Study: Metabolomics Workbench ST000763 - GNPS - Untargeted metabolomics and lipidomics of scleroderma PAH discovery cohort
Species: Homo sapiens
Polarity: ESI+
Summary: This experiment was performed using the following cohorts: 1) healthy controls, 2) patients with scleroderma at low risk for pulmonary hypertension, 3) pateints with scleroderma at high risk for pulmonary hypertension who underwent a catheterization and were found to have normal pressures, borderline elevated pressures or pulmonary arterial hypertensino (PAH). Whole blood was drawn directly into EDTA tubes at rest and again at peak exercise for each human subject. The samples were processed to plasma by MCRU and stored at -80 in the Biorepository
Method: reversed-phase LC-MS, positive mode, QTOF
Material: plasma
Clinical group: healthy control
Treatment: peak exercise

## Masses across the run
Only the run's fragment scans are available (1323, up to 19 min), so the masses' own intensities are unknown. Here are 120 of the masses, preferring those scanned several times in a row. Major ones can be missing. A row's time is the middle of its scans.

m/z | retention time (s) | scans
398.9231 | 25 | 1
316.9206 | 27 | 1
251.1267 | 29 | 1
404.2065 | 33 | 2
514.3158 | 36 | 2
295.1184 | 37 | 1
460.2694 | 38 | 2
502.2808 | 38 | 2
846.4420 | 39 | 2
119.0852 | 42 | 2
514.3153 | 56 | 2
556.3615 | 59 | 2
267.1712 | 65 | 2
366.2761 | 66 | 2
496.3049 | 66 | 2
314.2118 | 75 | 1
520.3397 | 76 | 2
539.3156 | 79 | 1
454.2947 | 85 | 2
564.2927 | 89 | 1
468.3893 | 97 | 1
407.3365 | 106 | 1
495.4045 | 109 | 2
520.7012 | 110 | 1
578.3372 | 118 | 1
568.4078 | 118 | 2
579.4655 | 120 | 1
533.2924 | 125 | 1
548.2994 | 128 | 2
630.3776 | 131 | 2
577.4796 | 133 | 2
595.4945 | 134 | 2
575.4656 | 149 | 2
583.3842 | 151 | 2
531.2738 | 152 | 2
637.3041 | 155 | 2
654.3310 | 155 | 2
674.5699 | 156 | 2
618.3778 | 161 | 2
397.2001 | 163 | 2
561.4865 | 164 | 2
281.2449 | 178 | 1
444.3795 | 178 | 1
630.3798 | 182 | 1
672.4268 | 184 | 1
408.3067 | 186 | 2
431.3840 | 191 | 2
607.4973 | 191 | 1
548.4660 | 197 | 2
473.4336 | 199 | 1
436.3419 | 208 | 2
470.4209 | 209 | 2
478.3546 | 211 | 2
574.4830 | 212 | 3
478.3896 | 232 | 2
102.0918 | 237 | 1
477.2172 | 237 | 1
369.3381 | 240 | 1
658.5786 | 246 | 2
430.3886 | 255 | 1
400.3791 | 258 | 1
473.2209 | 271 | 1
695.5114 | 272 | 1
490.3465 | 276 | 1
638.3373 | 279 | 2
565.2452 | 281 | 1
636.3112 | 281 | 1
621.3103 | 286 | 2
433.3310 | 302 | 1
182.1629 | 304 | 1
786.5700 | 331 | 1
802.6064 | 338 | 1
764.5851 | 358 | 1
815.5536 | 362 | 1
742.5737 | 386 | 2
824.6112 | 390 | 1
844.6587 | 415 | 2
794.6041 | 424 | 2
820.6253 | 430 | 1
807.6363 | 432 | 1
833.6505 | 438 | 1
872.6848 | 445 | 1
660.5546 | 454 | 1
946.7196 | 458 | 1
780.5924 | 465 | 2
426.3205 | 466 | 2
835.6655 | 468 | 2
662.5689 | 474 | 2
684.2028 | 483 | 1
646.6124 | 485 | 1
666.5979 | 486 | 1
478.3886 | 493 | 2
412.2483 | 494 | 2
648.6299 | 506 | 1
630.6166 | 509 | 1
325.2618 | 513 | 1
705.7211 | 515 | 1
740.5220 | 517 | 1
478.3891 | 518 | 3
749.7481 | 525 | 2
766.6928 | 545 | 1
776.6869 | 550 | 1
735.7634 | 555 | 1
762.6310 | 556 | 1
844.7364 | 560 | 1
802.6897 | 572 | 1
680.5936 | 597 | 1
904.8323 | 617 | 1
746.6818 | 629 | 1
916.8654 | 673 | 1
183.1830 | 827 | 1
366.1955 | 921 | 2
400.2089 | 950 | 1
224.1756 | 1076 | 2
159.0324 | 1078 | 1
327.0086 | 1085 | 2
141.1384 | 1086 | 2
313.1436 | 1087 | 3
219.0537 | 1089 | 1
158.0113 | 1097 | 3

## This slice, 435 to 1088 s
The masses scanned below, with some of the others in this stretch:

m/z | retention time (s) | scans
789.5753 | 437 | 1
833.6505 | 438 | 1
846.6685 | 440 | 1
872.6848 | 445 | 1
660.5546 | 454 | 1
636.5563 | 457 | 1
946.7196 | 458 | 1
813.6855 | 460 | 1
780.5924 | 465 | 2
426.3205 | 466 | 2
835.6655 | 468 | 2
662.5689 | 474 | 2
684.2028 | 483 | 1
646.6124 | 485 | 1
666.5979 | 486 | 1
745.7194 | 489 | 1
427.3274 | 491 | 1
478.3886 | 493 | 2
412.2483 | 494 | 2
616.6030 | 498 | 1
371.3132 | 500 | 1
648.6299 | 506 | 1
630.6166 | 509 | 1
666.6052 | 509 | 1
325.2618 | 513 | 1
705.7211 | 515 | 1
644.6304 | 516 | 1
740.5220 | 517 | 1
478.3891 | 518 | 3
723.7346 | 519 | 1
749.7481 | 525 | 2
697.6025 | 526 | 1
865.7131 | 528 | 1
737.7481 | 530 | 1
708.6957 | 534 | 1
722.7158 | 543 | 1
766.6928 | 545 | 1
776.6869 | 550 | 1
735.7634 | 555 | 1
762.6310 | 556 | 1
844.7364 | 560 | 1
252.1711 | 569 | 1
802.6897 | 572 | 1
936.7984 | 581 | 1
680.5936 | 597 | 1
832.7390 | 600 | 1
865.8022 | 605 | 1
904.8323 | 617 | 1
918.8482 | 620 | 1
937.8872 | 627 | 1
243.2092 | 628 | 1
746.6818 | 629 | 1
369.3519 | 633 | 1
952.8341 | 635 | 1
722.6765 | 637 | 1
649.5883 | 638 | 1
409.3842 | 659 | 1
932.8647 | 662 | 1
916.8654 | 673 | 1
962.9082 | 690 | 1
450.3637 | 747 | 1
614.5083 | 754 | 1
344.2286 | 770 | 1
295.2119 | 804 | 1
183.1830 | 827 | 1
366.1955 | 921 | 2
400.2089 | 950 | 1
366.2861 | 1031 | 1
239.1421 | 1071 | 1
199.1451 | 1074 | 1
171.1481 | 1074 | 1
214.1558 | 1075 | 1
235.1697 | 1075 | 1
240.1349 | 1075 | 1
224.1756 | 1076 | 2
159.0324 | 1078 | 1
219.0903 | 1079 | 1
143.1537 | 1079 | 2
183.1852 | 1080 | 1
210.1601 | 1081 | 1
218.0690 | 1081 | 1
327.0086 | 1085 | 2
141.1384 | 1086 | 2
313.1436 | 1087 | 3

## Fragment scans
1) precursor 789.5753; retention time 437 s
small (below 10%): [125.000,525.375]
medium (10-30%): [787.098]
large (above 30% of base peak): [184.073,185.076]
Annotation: Best ion formula, uncertain: C42H82N2O9P+. Confidence 0.82.
Fragment ions:
125.000 = C2H6O4P+
184.073 = C5H15NO4P+

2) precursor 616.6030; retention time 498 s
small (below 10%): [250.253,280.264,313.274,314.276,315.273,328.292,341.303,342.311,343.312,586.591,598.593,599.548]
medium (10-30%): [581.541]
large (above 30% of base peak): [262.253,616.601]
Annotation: Likely the lipid Cer 41:2;O2 (C41H79NO3, [M+H-H2O]+). Confidence 0.82.
Fragment ions:
250.253 = C17H32N+
262.253 = C18H32N+
280.264 = C18H34NO+
586.591 = C40H76NO+ (loss of CH2O)
598.593 = C41H76NO+ (loss of H2O)
616.601 = C41H78NO2+ precursor

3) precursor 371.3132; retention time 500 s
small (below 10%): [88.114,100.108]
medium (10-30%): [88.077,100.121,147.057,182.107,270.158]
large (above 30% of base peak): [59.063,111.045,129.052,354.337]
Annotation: Best ion formula, uncertain: C22H43O4+. A better scan would help confirm this.

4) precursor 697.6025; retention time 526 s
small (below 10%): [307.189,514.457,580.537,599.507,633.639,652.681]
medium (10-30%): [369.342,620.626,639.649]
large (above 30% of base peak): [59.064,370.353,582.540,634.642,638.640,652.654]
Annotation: Likely inorganic or metal-containing ion. Confidence 0.80.

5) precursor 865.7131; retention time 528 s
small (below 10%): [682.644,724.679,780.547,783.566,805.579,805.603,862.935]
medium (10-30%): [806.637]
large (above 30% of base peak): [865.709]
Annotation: Likely the lipid SM 44:1;O2 (C49H99N2O6P, [M+Na]+). Confidence 0.89.
Fragment ions:
806.637 = C46H90NNaO6P+ (loss of C3H9N)
865.709 = C49H99N2NaO6P+ precursor

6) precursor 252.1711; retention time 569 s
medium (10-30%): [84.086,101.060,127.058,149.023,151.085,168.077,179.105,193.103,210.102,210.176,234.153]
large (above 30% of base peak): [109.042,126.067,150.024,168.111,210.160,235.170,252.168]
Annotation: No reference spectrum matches. No confident formula. Mass differences fit C2H2O to 210.160. Small ions: 101.060 C5H9O2+.

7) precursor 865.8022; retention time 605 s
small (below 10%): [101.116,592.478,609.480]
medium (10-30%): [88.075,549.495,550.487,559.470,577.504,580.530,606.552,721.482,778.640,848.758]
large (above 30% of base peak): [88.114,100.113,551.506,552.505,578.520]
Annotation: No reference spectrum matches. No confident formula. Small ions: 100.113 C6H14N+, 88.075 C4H10NO+.

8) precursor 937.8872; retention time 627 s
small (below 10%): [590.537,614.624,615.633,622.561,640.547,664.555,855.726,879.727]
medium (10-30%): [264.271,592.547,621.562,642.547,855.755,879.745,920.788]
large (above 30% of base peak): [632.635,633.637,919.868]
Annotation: Best ion formula, uncertain: C58H117N2O6+. This ion alone may not settle the call.

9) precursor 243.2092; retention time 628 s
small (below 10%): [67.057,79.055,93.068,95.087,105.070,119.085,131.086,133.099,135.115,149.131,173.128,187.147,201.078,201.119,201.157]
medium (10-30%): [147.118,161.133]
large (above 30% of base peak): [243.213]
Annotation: Best ion formula, uncertain: C18H27+. A better scan would help confirm this.

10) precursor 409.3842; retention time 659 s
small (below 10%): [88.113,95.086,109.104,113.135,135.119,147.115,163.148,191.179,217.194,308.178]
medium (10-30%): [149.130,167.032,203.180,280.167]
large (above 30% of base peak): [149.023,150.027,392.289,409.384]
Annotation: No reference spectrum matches. No confident formula. Small ions: 163.148 C12H19+, 95.086 C7H11+, 88.113 C5H14N+.

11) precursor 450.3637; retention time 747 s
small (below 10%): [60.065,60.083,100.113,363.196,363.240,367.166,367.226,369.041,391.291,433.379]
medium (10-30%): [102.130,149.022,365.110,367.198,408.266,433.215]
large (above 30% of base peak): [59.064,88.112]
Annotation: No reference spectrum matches. No confident formula. Small ions: 100.113 C6H14N+, 88.112 C5H14N+.

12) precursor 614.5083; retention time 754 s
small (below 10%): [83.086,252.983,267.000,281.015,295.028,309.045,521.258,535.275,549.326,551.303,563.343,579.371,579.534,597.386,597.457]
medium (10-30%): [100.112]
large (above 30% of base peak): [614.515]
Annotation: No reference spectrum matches. No confident formula. Small ions: 100.112 C6H14N+, 83.086 C6H11+.

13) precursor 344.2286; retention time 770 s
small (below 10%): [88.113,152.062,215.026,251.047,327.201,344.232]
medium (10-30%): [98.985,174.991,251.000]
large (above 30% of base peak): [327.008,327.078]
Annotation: Best ion formula, uncertain: C14H34NO8+. The call may need more than this one scan. Much of the strong signal is not assigned to this ion.

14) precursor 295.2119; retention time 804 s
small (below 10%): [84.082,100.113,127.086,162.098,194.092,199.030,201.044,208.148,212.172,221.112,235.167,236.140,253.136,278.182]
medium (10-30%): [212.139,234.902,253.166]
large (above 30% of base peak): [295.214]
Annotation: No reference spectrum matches. No confident formula. Mass differences fit C3H6 to 253.166, C3H9N to 236.140. Small ions: 100.113 C6H14N+, 84.082 C5H10N+.

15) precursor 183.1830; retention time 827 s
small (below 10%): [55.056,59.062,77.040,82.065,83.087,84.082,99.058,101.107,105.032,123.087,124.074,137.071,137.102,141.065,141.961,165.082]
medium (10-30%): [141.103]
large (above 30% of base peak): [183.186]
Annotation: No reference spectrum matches. No confident formula. Small ions: 101.107 C5H13N2+.

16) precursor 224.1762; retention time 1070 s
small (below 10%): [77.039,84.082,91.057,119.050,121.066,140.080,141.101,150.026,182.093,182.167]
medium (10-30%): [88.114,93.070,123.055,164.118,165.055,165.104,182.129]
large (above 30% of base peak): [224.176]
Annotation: Tentatively N-hexyl-1,5-dimethylpyrazole-3-carboxamide, CCCCCCNC(=O)c1cc(C)n(C)n1 (C12H21N3O, [M+H]+).

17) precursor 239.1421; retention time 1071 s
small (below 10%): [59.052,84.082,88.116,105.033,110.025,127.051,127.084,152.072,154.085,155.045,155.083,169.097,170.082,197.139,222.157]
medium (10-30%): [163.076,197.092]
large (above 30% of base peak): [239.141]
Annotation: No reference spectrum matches. No confident formula. Small ions: 152.072 C8H10NO2+.

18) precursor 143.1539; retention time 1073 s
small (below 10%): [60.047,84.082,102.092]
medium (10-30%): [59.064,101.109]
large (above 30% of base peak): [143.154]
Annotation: Best ion formula, uncertain: C8H19N2+. A better scan would help confirm this.

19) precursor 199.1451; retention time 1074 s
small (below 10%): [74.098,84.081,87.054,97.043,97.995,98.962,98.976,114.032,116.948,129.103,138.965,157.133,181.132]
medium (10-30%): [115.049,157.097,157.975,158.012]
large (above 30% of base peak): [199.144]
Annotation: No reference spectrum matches. No confident formula. Small ions: 129.103 C6H13N2O+, 84.081 C5H10N+.

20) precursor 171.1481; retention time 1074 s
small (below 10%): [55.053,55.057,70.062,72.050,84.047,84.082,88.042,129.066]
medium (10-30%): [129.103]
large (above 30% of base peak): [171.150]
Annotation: Ion C9H19N2O+, likely [M+H]+ of C9H18N2O; structure open. A better scan would help confirm this. Confidence 0.83.
Fragment ions:
84.082 = C5H10N+ (loss of C4H9NO)
129.103 = C6H13N2O+ (loss of C3H6)
171.150 = C9H19N2O+ precursor
Ranked candidates for C9H18N2O [M+H]+:
3-Cyclohexyl-1,1-dimethylurea, CN(C)C(=O)NC1CCCCC1, p=26%
N,N,4,4,6-pentamethyl-5,6-dihydro-1,3-oxazin-2-amine, CC1CC(C)(C)N=C(N(C)C)O1, p=3%
none of these, p=71%

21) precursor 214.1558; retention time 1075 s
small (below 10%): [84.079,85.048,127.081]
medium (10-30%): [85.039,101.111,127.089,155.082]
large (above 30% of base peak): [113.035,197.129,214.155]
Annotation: Best ion formula, uncertain: C10H20N3O2+. Confidence 0.74.
Fragment ions:
85.039 = C3H5N2O+
113.035 = C4H5N2O2+
155.082 = C7H11N2O2+ (loss of C3H9N)
197.129 = C10H17N2O2+ (loss of NH3)
214.155 = C10H20N3O2+ precursor

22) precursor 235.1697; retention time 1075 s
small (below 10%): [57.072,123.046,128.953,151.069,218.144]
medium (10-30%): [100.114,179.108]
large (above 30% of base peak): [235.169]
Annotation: The ion is C15H23O2+. A better scan would help confirm this.

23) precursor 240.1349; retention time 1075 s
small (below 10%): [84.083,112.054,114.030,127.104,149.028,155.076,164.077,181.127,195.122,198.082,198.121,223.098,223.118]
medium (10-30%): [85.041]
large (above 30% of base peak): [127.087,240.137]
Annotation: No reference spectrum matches. No confident formula. Small ions: 127.087 C6H11N2O+, 85.041 C3H5N2O+.

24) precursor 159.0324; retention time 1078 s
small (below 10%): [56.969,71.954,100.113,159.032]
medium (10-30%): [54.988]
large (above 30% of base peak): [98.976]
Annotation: Likely inorganic or metal-containing ion. Confidence 0.80.

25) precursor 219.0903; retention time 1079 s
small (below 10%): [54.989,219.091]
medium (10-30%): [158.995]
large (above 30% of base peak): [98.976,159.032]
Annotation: Likely metal adduct ion. Confidence 0.71.

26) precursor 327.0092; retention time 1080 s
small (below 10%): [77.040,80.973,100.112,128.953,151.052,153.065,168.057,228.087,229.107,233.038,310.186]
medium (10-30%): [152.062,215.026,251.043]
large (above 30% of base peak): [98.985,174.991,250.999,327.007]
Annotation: Best ion formula, uncertain: C9H19Cl3O4P+. A better scan would help confirm this.

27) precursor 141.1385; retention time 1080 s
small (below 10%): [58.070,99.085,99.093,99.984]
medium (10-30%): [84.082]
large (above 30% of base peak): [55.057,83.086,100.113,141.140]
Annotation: Best ion formula, uncertain: C8H17N2+.

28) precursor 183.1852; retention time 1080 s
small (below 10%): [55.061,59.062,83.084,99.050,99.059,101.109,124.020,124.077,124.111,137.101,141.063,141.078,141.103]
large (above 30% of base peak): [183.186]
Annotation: Best ion formula, uncertain: C11H23N2+. A better scan would help confirm this.

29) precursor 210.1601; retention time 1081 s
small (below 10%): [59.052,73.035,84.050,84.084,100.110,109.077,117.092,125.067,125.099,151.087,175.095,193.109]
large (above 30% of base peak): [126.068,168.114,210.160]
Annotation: Best ion formula, uncertain: C11H20N3O+. A better scan would help confirm this.

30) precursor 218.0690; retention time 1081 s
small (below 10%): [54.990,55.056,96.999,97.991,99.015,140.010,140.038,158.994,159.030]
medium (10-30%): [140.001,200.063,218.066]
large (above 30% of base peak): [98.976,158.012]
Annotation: Likely calcium adduct ion: CaC7H16NO4+. Confidence 0.62.

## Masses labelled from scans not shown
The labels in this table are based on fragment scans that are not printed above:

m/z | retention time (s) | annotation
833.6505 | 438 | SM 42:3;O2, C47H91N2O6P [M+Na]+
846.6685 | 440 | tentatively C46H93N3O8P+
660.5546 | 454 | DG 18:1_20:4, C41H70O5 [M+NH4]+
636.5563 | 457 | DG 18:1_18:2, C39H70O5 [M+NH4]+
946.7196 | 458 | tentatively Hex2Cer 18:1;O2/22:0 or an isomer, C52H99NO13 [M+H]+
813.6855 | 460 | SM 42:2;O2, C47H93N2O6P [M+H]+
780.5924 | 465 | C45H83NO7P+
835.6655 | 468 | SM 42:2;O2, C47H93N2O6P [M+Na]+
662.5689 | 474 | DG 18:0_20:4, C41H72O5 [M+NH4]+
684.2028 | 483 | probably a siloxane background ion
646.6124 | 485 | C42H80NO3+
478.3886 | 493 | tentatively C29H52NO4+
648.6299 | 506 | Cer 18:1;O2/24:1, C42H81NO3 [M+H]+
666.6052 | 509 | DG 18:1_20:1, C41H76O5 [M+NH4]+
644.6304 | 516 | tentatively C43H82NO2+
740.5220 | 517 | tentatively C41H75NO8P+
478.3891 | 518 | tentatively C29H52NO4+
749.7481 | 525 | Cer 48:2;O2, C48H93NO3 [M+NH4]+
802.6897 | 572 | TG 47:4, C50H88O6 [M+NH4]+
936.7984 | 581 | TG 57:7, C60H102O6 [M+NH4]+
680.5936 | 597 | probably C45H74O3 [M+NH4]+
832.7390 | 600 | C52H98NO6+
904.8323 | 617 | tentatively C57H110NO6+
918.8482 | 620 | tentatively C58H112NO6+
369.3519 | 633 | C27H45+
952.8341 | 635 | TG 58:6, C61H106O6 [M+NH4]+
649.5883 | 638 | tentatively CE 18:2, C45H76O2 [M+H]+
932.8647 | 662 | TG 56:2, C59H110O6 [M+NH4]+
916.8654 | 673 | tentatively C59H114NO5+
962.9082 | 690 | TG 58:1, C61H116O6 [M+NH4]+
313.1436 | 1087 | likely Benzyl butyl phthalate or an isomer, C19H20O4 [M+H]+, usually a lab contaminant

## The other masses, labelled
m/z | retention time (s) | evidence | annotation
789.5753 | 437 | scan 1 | tentatively C42H82N2O9P+
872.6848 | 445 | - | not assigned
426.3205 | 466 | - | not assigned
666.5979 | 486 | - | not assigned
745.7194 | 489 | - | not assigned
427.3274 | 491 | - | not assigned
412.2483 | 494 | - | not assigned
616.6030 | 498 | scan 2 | likely Cer 41:2;O2, C41H79NO3 [M+H-H2O]+
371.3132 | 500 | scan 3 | tentatively C22H43O4+
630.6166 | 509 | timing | probably [M+H-H2O]+ of the molecule that gives 648.6299 (Cer 18:1;O2/24:1)
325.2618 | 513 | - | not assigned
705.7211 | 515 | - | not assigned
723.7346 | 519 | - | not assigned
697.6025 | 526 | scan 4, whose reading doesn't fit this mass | not assigned
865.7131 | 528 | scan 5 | likely SM 44:1;O2, C49H99N2O6P [M+Na]+
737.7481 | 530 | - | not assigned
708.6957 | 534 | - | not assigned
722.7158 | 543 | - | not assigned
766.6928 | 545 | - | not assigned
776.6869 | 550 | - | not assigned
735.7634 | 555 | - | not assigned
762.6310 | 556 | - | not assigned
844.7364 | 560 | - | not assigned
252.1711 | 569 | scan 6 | not assigned
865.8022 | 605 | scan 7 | not assigned
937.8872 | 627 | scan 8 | tentatively C58H117N2O6+
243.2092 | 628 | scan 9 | tentatively C18H27+
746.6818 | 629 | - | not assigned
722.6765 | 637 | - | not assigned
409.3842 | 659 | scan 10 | not assigned
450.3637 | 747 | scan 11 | not assigned
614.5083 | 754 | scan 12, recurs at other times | not assigned (perhaps background, or a peak's tail)
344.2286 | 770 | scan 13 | tentatively C14H34NO8+ (the spectrum may be mixed)
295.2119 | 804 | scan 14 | not assigned
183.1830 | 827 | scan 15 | not assigned
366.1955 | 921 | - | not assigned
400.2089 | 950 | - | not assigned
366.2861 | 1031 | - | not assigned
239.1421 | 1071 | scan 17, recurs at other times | not assigned (perhaps background, or a peak's tail)
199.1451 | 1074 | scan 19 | not assigned
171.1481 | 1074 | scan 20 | probably C9H18N2O [M+H]+
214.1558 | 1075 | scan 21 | tentatively C10H20N3O2+
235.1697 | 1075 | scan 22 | probably C15H23O2+
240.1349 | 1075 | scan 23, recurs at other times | not assigned (perhaps background, or a peak's tail)
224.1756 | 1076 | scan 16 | tentatively N-hexyl-1,5-dimethylpyrazole-3-carboxamide, C12H21N3O [M+H]+
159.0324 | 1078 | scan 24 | probably an inorganic or metal-containing ion
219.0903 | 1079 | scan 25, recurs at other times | probably a metal adduct ion (perhaps background, or a peak's tail)
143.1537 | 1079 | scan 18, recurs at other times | tentatively C8H19N2+ (perhaps background, or a peak's tail)
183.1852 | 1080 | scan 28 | tentatively C11H23N2+
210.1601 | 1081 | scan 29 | tentatively C11H20N3O+
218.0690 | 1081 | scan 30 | probably a calcium adduct ion
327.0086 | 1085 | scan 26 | tentatively C9H19Cl3O4P+
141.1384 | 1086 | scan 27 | tentatively C8H17N2+

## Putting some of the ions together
- At 506 s, 2 masses probably come from one molecule, Cer 18:1;O2/24:1 (C42H81NO3): 648.6299 [M+H]+ and 630.6166 [M+H-H2O]+.